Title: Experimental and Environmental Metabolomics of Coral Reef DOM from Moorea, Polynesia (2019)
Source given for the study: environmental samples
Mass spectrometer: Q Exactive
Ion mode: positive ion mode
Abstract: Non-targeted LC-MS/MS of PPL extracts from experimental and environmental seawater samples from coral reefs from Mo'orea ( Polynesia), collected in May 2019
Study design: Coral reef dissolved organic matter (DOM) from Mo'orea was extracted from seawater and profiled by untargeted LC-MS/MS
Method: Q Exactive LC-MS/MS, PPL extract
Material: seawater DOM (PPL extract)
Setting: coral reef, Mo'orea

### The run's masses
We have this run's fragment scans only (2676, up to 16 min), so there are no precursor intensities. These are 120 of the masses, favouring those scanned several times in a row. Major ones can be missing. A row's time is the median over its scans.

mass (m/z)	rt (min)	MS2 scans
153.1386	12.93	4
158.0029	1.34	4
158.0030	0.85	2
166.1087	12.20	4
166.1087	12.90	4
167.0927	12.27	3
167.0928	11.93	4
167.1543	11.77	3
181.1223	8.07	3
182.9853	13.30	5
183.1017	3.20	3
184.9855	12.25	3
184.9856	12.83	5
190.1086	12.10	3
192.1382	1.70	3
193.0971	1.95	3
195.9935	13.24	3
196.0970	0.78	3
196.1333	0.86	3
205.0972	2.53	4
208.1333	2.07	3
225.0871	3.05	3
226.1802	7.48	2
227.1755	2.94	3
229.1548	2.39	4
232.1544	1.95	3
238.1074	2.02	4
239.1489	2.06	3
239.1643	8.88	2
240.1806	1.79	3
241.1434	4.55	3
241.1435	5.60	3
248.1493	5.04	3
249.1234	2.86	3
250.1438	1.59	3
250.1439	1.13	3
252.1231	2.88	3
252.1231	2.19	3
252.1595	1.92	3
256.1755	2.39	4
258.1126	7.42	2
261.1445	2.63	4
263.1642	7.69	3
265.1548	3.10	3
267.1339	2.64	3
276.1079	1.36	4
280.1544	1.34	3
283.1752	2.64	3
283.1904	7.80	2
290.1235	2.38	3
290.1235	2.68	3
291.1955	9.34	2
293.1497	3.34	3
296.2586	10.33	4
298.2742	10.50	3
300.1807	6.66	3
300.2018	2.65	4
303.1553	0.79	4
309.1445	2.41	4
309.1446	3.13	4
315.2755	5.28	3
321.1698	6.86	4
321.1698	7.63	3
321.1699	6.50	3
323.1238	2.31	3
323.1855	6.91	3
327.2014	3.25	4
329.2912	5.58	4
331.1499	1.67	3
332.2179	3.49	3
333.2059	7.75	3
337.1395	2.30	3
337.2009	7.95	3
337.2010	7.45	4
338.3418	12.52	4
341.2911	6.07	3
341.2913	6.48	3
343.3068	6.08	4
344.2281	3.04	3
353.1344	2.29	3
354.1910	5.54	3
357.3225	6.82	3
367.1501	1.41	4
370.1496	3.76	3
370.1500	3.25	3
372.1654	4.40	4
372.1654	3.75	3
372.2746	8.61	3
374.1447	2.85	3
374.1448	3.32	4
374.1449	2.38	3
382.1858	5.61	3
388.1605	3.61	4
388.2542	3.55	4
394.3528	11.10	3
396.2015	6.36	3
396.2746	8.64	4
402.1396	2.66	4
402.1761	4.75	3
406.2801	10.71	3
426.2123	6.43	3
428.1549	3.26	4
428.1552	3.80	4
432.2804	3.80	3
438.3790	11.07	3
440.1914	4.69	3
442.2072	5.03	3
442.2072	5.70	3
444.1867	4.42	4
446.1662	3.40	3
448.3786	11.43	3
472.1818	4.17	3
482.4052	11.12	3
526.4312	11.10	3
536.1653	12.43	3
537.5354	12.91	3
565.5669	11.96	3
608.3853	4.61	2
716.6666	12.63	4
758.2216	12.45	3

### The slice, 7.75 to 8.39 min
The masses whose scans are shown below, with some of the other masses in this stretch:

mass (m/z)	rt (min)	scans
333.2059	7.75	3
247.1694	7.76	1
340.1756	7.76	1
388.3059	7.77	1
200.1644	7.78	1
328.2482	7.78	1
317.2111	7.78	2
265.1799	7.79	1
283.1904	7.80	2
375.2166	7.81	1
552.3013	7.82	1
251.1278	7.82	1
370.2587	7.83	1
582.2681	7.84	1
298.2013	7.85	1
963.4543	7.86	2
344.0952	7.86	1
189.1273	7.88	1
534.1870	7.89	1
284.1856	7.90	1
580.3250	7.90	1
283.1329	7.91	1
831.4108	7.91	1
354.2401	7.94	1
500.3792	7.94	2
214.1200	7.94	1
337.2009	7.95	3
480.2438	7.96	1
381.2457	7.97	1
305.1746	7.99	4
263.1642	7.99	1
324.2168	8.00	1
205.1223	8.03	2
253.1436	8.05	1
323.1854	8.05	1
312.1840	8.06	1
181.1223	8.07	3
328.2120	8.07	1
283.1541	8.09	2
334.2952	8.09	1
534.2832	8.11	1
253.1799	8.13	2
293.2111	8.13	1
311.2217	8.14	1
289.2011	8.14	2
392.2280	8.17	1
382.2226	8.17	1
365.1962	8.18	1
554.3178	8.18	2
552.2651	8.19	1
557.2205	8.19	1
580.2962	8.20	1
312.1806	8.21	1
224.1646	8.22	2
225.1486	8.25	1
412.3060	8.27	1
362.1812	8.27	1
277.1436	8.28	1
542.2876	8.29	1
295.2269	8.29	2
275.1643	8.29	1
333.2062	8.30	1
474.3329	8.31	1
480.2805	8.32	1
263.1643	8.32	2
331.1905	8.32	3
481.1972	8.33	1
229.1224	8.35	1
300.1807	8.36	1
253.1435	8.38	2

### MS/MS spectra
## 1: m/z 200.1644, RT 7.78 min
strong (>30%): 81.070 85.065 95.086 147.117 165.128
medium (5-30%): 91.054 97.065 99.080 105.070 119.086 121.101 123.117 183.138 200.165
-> The ion is C11H22NO2+. Confidence 0.96.
Fragment ions:
200.165 = C11H22NO2+ (precursor)
183.138 = C11H19O2+ loss of NH3
165.128 = C11H17O+ loss of H2O + NH3
147.117 = C11H15+ loss of 2 H2O + NH3
123.117 = C9H15+ loss of C2H7NO2
121.101 = C9H13+
119.086 = C9H11+
105.070 = C8H9+
99.080 = C6H11O+
97.065 = C6H9O+
95.086 = C7H11+
91.054 = C7H7+
85.065 = C5H9O+
81.070 = C6H9+

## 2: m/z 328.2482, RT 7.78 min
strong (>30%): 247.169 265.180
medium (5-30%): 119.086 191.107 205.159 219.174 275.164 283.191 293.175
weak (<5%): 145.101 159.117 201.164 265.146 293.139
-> C18H34NO4+; most likely C18H30O4 as [M+NH4]+. No structure assigned. Confidence 0.99.
Fragment ions:
283.191 = C16H27O4+ loss of C2H7N
265.180 = C16H25O3+
247.169 = C16H23O2+
219.174 = C15H23O+
201.164 = C15H21+
159.117 = C12H15+
145.101 = C11H13+
119.086 = C9H11+

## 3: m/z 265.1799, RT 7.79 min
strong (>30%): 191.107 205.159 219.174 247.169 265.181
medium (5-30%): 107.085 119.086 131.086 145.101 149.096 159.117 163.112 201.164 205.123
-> The ion is C16H25O3+. Confidence 1.00.
Fragment ions:
265.181 = C16H25O3+ (precursor)
247.169 = C16H23O2+ loss of H2O
219.174 = C15H23O+ loss of CH2O2
205.159 = C14H21O+ loss of C2H4O2
205.123 = C13H17O2+ loss of C3H8O
201.164 = C15H21+ loss of CH2O2 + H2O
191.107 = C12H15O2+ loss of C4H10O
163.112 = C11H15O+
159.117 = C12H15+
149.096 = C10H13O+
145.101 = C11H13+
131.086 = C10H11+
119.086 = C9H11+
107.085 = C8H11+

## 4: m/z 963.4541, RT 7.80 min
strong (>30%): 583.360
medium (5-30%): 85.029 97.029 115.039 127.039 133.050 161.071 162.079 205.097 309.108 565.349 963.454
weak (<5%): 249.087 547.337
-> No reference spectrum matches. No confident formula. By mass alone: 133.050 C5H9O4+, 127.039 C6H7O3+, 115.039 C5H7O3+, 97.029 C5H5O2+, 85.029 C4H5O2+.

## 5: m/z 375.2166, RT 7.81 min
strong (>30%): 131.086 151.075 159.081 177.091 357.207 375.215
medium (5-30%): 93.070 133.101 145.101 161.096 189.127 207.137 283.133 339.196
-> The ion is C22H31O5+. Confidence 1.00.
Fragment ions:
375.215 = C22H31O5+ (precursor)
357.207 = C22H29O4+ loss of H2O
339.196 = C22H27O3+ loss of 2 H2O
207.137 = C13H19O2+
189.127 = C13H17O+
177.091 = C11H13O2+
161.096 = C11H13O+
159.081 = C11H11O+
151.075 = C9H11O2+
145.101 = C11H13+
133.101 = C10H13+
131.086 = C10H11+
93.070 = C7H9+

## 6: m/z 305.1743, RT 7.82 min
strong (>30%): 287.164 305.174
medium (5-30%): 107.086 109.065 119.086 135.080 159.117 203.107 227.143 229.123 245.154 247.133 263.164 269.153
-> The ion is C18H25O4+. Confidence 1.00.
Fragment ions:
305.174 = C18H25O4+ (precursor)
287.164 = C18H23O3+ loss of H2O
269.153 = C18H21O2+ loss of 2 H2O
263.164 = C16H23O3+ loss of C2H2O
247.133 = C15H19O3+ loss of C3H6O
245.154 = C16H21O2+ loss of C2H4O2
229.123 = C15H17O2+ loss of C3H8O2
227.143 = C16H19O+ loss of C2H6O3
203.107 = C13H15O2+
159.117 = C12H15+
135.080 = C9H11O+
119.086 = C9H11+
109.065 = C7H9O+
107.086 = C8H11+

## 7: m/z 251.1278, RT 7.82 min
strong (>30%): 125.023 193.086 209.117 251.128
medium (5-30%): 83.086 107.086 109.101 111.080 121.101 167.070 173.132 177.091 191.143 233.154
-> The ion is C14H19O4+. Confidence 1.00.
Fragment ions:
251.128 = C14H19O4+ (precursor)
209.117 = C12H17O3+ loss of C2H2O
193.086 = C11H13O3+ loss of C3H6O
177.091 = C11H13O2+ loss of C3H6O2
173.132 = C13H17+ loss of CH2O4
167.070 = C9H11O3+ loss of C5H8O
125.023 = C6H5O3+
121.101 = C9H13+
111.080 = C7H11O+
109.101 = C8H13+
107.086 = C8H11+
83.086 = C6H11+

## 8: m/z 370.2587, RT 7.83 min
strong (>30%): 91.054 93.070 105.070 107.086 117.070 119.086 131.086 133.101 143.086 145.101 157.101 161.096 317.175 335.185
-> C20H36NO5+; most likely C20H32O5 as [M+NH4]+. No structure assigned. Confidence 0.95.
Fragment ions:
161.096 = C11H13O+
157.101 = C12H13+
145.101 = C11H13+
143.086 = C11H11+
133.101 = C10H13+
131.086 = C10H11+
119.086 = C9H11+
117.070 = C9H9+
107.086 = C8H11+
105.070 = C8H9+
93.070 = C7H9+
91.054 = C7H7+

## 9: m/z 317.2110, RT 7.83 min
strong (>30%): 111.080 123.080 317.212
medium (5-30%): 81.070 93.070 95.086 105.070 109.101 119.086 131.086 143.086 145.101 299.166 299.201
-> Elutes with scan 8, and the two masses fit one molecule, C20H32O5, as [M+NH4]+ there and [M+H-2H2O]+ here. That would make the ion C20H29O3+.
Fragment ions:
317.212 = C20H29O3+ (precursor)
299.201 = C20H27O2+ loss of H2O
145.101 = C11H13+
143.086 = C11H11+
131.086 = C10H11+
123.080 = C8H11O+
119.086 = C9H11+
111.080 = C7H11O+
109.101 = C8H13+
105.070 = C8H9+
95.086 = C7H11+
93.070 = C7H9+
81.070 = C6H9+

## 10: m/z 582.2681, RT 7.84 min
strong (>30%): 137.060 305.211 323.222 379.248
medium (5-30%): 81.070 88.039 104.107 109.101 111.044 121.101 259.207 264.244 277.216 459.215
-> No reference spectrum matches. Formula candidates: C30H41NNaO9+ 0.11. By mass alone: 137.060 C8H9O2+, 121.101 C9H13+, 111.044 C6H7O2+, 109.101 C8H13+, 104.107 C5H14NO+, 88.039 C3H6NO2+, 81.070 C6H9+.

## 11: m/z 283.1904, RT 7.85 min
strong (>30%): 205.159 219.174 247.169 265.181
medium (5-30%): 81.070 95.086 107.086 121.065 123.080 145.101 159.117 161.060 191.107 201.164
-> C16H27O4+; most likely C16H26O4 as [M+H]+. No structure assigned. Confidence 0.97.
Fragment ions:
265.181 = C16H25O3+ loss of H2O
247.169 = C16H23O2+ loss of 2 H2O
219.174 = C15H23O+ loss of CH2O2 + H2O
205.159 = C14H21O+ loss of C2H6O3
201.164 = C15H21+
145.101 = C11H13+
123.080 = C8H11O+
121.065 = C8H9O+
107.086 = C8H11+
95.086 = C7H11+
81.070 = C6H9+

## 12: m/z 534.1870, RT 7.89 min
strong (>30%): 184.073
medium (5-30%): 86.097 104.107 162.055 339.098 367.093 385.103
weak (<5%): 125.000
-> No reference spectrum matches. No confident formula. By mass alone: 104.107 C5H14NO+, 86.097 C5H12N+. Possible markers: 104.107 (choline).

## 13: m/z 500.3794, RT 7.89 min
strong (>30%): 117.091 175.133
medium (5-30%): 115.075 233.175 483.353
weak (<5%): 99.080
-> [M+NH4]+ of C24H50O9, probably PPG (8), CC(O)COC(C)COC(C)COC(C)COC(C)COC(C)COC(C)COC(C)CO. Confidence 0.77.
Fragment ions:
483.353 = C24H51O9+ loss of NH3
233.175 = C12H25O4+
175.133 = C9H19O3+
117.091 = C6H13O2+
115.075 = C6H11O2+
99.080 = C6H11O+
Chance of each structure for C24H50O9 [M+NH4]+:
PPG (8), CC(O)COC(C)COC(C)COC(C)COC(C)COC(C)COC(C)COC(C)CO, p=77%
OCCCOCCCOCCCOCCCOCCCOCCCOCCCOCCCO, p=5%
CC(O)COC(C)COC(C)COC(C)COCC(C)OCC(C)OCC(C)OCC(C)O, p=4%
not listed, p=14%

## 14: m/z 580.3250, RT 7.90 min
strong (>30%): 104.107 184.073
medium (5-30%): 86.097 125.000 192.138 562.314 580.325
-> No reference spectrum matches. Formula candidates: C27H51NO10P+ 0.79; C32H47NNaO7+ 0.15. Top candidate: [M+H]+ of C27H50NO10P. If C27H51NO10P+: fragments: 562.314 C27H49NO9P+, 192.138 C12H18NO+, 184.073 C5H15NO4P+, 125.000 C2H6O4P+, 104.107 C5H14NO+, 86.097 C5H12N+.

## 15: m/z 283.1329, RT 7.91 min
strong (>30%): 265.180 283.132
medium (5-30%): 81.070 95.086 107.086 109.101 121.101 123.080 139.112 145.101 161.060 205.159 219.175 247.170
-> Tentative composition C18H19O3+. Confidence 0.60.
Fragment ions:
283.132 = C18H19O3+ (precursor)
161.060 = C10H9O2+
145.101 = C11H13+
123.080 = C8H11O+
121.101 = C9H13+
109.101 = C8H13+
107.086 = C8H11+
95.086 = C7H11+
81.070 = C6H9+

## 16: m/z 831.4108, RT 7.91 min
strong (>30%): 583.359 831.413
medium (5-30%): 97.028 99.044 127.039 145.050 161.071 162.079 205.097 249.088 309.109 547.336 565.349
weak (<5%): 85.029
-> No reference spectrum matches. No confident formula. By mass alone: 145.050 C6H9O4+, 127.039 C6H7O3+, 99.044 C5H7O2+, 97.028 C5H5O2+.

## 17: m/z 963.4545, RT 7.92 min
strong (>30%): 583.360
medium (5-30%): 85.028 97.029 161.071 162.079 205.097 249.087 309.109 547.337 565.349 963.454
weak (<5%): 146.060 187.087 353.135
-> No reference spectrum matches. No confident formula. By mass alone: 97.029 C5H5O2+, 85.028 C4H5O2+.

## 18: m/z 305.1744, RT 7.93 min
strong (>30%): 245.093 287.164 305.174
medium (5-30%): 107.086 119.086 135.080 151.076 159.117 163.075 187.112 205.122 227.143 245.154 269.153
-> The ion is C18H25O4+. Confidence 1.00.
Fragment ions:
305.174 = C18H25O4+ (precursor)
287.164 = C18H23O3+ loss of H2O
269.153 = C18H21O2+ loss of 2 H2O
245.154 = C16H21O2+ loss of C2H4O2
227.143 = C16H19O+ loss of C2H6O3
205.122 = C13H17O2+
187.112 = C13H15O+
163.075 = C10H11O2+
159.117 = C12H15+
151.076 = C9H11O2+
135.080 = C9H11O+
119.086 = C9H11+
107.086 = C8H11+

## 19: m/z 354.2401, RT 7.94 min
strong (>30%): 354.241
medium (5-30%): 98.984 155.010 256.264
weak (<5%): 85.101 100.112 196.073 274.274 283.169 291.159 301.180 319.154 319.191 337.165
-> Tentative composition C21H33NNaO2+. Another ion of the same compound would help confirm this. Confidence 0.87.
Fragment ions:
354.241 = C21H33NNaO2+ (precursor)
196.073 = C11H11NNaO+
100.112 = C6H14N+
85.101 = C6H13+

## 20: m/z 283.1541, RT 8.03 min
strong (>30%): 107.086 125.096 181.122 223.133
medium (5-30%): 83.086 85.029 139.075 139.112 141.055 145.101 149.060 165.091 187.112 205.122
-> C15H23O5+; most likely C15H22O5 as [M+H]+. No structure assigned. Confidence 0.89.
Fragment ions:
223.133 = C13H19O3+ loss of C2H4O2
205.122 = C13H17O2+ loss of C2H6O3
187.112 = C13H15O+
181.122 = C11H17O2+
165.091 = C10H13O2+
149.060 = C9H9O2+
145.101 = C11H13+
141.055 = C7H9O3+
139.112 = C9H15O+
139.075 = C8H11O2+
125.096 = C8H13O+
107.086 = C8H11+
85.029 = C4H5O2+
83.086 = C6H11+

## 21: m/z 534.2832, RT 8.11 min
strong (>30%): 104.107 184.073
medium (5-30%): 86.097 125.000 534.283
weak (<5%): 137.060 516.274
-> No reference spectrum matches. Formula candidates: C25H45NO9P+ 0.85. Top candidate: [M+H]+ of C25H44NO9P. If C25H45NO9P+: assigned product ions: 184.073 C5H15NO4P+, 137.060 C8H9O2+, 125.000 C2H6O4P+, 104.107 C5H14NO+, 86.097 C5H12N+.

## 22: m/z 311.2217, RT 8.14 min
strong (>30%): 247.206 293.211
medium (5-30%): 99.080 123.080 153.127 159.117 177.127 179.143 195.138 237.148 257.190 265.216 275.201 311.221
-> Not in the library, but it fragments like FA 18:2;O offset by +13.9793 = +O -H2. Formula C18H30O4, [M+H]+. Most simply CH2 oxidized to a carbonyl, position undetermined. Treat the relationship as a lead only.
Fragment ions:
311.221 = C18H31O4+ (precursor)
293.211 = C18H29O3+ loss of H2O
275.201 = C18H27O2+ loss of 2 H2O
265.216 = C17H29O2+ loss of CH2O2
257.190 = C18H25O+ loss of 3 H2O
247.206 = C17H27O+ loss of CH2O2 + H2O
237.148 = C14H21O3+ loss of C4H10O
195.138 = C12H19O2+
179.143 = C12H19O+
177.127 = C12H17O+
159.117 = C12H15+
153.127 = C10H17O+
123.080 = C8H11O+
99.080 = C6H11O+

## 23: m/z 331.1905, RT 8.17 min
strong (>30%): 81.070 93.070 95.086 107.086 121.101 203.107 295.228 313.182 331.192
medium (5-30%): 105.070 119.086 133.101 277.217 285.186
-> The ion is C20H27O4+. Confidence 1.00.
Fragment ions:
331.192 = C20H27O4+ (precursor)
203.107 = C13H15O2+
133.101 = C10H13+
121.101 = C9H13+
119.086 = C9H11+
107.086 = C8H11+
105.070 = C8H9+
95.086 = C7H11+
93.070 = C7H9+
81.070 = C6H9+

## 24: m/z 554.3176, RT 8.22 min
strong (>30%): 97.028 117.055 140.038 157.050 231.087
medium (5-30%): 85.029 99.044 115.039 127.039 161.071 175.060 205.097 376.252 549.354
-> Tentative composition C25H48NO12+. Another ion of the same compound would help confirm this. Confidence 0.55.
Fragment ions:
231.087 = C10H15O6+
175.060 = C7H11O5+
157.050 = C7H9O4+
127.039 = C6H7O3+
117.055 = C5H9O3+
115.039 = C5H7O3+
99.044 = C5H7O2+
97.028 = C5H5O2+
85.029 = C4H5O2+

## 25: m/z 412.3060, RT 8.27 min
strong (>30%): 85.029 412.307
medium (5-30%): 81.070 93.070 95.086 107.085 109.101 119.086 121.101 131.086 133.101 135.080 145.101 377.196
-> Lipid: CAR 16:2;O (C23H41NO5, [M+H]+).
Fragment ions:
412.307 = C23H42NO5+ (precursor)
145.101 = C11H13+
135.080 = C9H11O+
133.101 = C10H13+
131.086 = C10H11+
121.101 = C9H13+
119.086 = C9H11+
109.101 = C8H13+
107.085 = C8H11+
95.086 = C7H11+
93.070 = C7H9+
85.029 = C4H5O2+
81.070 = C6H9+

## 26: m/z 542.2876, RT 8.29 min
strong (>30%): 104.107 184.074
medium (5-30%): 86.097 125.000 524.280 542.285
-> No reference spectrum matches. Formula candidates: C27H45NO8P+ 0.84. If C27H45NO8P+: assigned ions: 184.074 C5H15NO4P+, 125.000 C2H6O4P+, 104.107 C5H14NO+, 86.097 C5H12N+.

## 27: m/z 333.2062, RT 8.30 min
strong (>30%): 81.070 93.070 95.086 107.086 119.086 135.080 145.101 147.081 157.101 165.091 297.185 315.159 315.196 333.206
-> The ion is C20H29O4+. Confidence 1.00.
Fragment ions:
333.206 = C20H29O4+ (precursor)
315.196 = C20H27O3+ loss of H2O
297.185 = C20H25O2+ loss of 2 H2O
165.091 = C10H13O2+
157.101 = C12H13+
147.081 = C10H11O+
145.101 = C11H13+
135.080 = C9H11O+
119.086 = C9H11+
107.086 = C8H11+
95.086 = C7H11+
93.070 = C7H9+
81.070 = C6H9+

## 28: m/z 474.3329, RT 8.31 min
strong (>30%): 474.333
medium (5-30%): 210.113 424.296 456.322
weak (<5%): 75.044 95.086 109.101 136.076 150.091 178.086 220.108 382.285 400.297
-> The ion is C27H44N3O4+. Confidence 0.99.
Fragment ions:
474.333 = C27H44N3O4+ (precursor)
456.322 = C27H42N3O3+ loss of H2O
424.296 = C26H38N3O2+
400.297 = C24H38N3O2+ loss of C3H6O2
382.285 = C24H36N3O+ loss of C3H8O3
220.108 = C11H14N3O2+
210.113 = C11H16NO3+
178.086 = C10H12NO2+
150.091 = C9H12NO+
136.076 = C8H10NO+
109.101 = C8H13+
95.086 = C7H11+
75.044 = C3H7O2+

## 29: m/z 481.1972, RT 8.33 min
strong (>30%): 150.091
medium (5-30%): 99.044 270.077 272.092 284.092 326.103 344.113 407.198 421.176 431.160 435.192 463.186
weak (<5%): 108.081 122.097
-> C26H29N2O7+; most likely C26H28N2O7 as [M+H]+. No structure assigned. Confidence 0.88.
Fragment ions:
463.186 = C26H27N2O6+ loss of H2O
435.192 = C25H27N2O5+ loss of CH2O2
431.160 = C25H23N2O5+
421.176 = C24H25N2O5+ loss of C2H4O2
344.113 = C18H18NO6+
326.103 = C18H16NO5+
284.092 = C16H14NO4+
272.092 = C15H14NO4+
270.077 = C15H12NO4+
150.091 = C9H12NO+
122.097 = C8H12N+
108.081 = C7H10N+
99.044 = C5H7O2+

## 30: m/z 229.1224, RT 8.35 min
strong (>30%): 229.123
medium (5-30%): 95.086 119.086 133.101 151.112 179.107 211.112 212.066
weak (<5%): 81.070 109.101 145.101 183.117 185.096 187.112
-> The ion is C15H17O2+. Confidence 0.99.
Fragment ions:
229.123 = C15H17O2+ (precursor)
211.112 = C15H15O+ loss of H2O
187.112 = C13H15O+ loss of C2H2O
185.096 = C13H13O+ loss of C2H4O
183.117 = C14H15+ loss of CH2O2
179.107 = C11H15O2+ loss of C4H2
145.101 = C11H13+ loss of C4H4O2
133.101 = C10H13+ loss of C5H4O2
119.086 = C9H11+
109.101 = C8H13+
95.086 = C7H11+
81.070 = C6H9+

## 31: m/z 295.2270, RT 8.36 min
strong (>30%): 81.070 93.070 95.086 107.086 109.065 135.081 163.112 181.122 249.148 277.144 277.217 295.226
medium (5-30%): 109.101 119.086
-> The ion is C18H31O3+. Confidence 0.99.
Fragment ions:
295.226 = C18H31O3+ (precursor)
277.217 = C18H29O2+ loss of H2O
181.122 = C11H17O2+
163.112 = C11H15O+
135.081 = C9H11O+
119.086 = C9H11+
109.101 = C8H13+
109.065 = C7H9O+
107.086 = C8H11+
95.086 = C7H11+
93.070 = C7H9+
81.070 = C6H9+

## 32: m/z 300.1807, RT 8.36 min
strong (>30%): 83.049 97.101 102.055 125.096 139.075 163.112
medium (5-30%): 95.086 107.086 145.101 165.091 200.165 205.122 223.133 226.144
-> The ion is C15H26NO5+. Confidence 1.00.
Fragment ions:
226.144 = C12H20NO3+ loss of C3H6O2
223.133 = C13H19O3+ loss of C2H7NO2
205.122 = C13H17O2+
200.165 = C11H22NO2+
165.091 = C10H13O2+
163.112 = C11H15O+
145.101 = C11H13+
139.075 = C8H11O2+
125.096 = C8H13O+
107.086 = C8H11+
97.101 = C7H13+
95.086 = C7H11+
83.049 = C5H7O+

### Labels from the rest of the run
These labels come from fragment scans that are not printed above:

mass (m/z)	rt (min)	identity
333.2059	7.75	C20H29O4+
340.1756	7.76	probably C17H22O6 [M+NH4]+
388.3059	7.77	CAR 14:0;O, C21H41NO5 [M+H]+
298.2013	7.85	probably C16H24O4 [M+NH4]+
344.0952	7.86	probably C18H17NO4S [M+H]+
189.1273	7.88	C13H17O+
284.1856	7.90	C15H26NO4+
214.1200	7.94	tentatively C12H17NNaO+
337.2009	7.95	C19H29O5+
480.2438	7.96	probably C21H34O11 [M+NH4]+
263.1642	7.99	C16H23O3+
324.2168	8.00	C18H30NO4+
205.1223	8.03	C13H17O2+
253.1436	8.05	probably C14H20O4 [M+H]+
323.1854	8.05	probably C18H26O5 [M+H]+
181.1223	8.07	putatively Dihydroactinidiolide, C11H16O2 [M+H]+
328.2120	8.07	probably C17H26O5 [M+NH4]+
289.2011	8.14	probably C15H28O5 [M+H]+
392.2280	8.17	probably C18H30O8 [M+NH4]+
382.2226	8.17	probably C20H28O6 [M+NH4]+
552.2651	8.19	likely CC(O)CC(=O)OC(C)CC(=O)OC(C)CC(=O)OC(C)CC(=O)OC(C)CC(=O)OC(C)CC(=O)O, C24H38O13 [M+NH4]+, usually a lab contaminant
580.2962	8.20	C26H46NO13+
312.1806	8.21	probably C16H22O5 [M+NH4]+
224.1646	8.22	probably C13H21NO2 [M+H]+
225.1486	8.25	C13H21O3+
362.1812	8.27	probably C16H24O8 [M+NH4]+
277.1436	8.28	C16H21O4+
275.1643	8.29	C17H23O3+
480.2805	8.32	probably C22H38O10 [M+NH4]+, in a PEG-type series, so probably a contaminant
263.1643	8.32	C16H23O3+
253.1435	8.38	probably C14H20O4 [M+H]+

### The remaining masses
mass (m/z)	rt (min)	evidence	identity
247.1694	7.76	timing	probably [M+H-2H2O]+ of the molecule that gives 283.1904 (C16H26O4)
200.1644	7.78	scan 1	C11H22NO2+
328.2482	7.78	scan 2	probably C18H30O4 [M+NH4]+
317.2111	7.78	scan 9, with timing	probably [M+H-2H2O]+ of the molecule that gives 370.2587 (C20H32O5)
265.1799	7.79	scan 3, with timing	probably [M+H-H2O]+ of the molecule that gives 283.1904 (C16H26O4)
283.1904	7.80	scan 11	probably C16H26O4 [M+H]+
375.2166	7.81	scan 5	C22H31O5+
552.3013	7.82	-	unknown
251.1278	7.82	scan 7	C14H19O4+
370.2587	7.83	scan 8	probably C20H32O5 [M+NH4]+
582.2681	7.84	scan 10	unknown
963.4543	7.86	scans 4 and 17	unknown
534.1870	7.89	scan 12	unknown
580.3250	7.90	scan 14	unknown
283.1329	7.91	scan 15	tentatively C18H19O3+
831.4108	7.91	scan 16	unknown
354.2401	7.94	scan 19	tentatively C21H33NNaO2+
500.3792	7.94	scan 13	likely PPG (8), C24H50O9 [M+NH4]+, usually a lab contaminant
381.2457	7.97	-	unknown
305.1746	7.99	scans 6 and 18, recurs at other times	C18H25O4+ (perhaps background, or a peak's tail)
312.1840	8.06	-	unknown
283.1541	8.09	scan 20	probably C15H22O5 [M+H]+
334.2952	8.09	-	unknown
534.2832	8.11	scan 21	unknown
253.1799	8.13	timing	probably [M+H-2H2O]+ of the molecule that gives 289.2011 (C15H28O5)
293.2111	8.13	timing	probably [M+H-H2O]+ of the molecule that gives 311.2217 (C18H30O4)
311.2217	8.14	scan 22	probably C18H30O4 [M+H]+
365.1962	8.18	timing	probably [M+H]+ of the molecule that gives 382.2226 (C20H28O6)
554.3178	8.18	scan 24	tentatively C25H48NO12+
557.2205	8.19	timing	probably [M+Na]+ of the molecule that gives 552.2651 (C24H38O13), usually a lab contaminant
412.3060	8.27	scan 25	CAR 16:2;O, C23H41NO5 [M+H]+
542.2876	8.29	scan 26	unknown
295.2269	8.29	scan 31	C18H31O3+
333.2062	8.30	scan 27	C20H29O4+
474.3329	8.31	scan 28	C27H44N3O4+
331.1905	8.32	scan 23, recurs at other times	C20H27O4+ (perhaps background, or a peak's tail)
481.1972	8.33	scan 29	probably C26H28N2O7 [M+H]+
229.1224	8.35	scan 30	C15H17O2+
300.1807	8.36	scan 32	C15H26NO5+

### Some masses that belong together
- At 7.80 min, 3 masses probably come from one molecule, C16H26O4: 283.1904 [M+H]+, 265.1799 [M+H-H2O]+ and 247.1694 [M+H-2H2O]+.
- At 7.83 min, 2 masses probably come from one molecule, C20H32O5: 370.2587 [M+NH4]+ and 317.2111 [M+H-2H2O]+.
- At 8.14 min, 2 masses probably come from one molecule, C18H30O4: 311.2217 [M+H]+ and 293.2111 [M+H-H2O]+.
- At 8.14 min, 2 masses probably come from one molecule, C15H28O5: 289.2011 [M+H]+ and 253.1799 [M+H-2H2O]+.
- At 8.17 min, 2 masses probably come from one molecule, C20H28O6: 382.2226 [M+NH4]+ and 365.1962 [M+H]+.
- At 8.19 min, 2 masses probably come from one molecule, likely CC(O)CC(=O)OC(C)CC(=O)OC(C)CC(=O)OC(C)CC(=O)OC(C)CC(=O)OC(C)CC(=O)O (C24H38O13), usually a lab contaminant: 552.2651 [M+NH4]+ and 557.2205 [M+Na]+.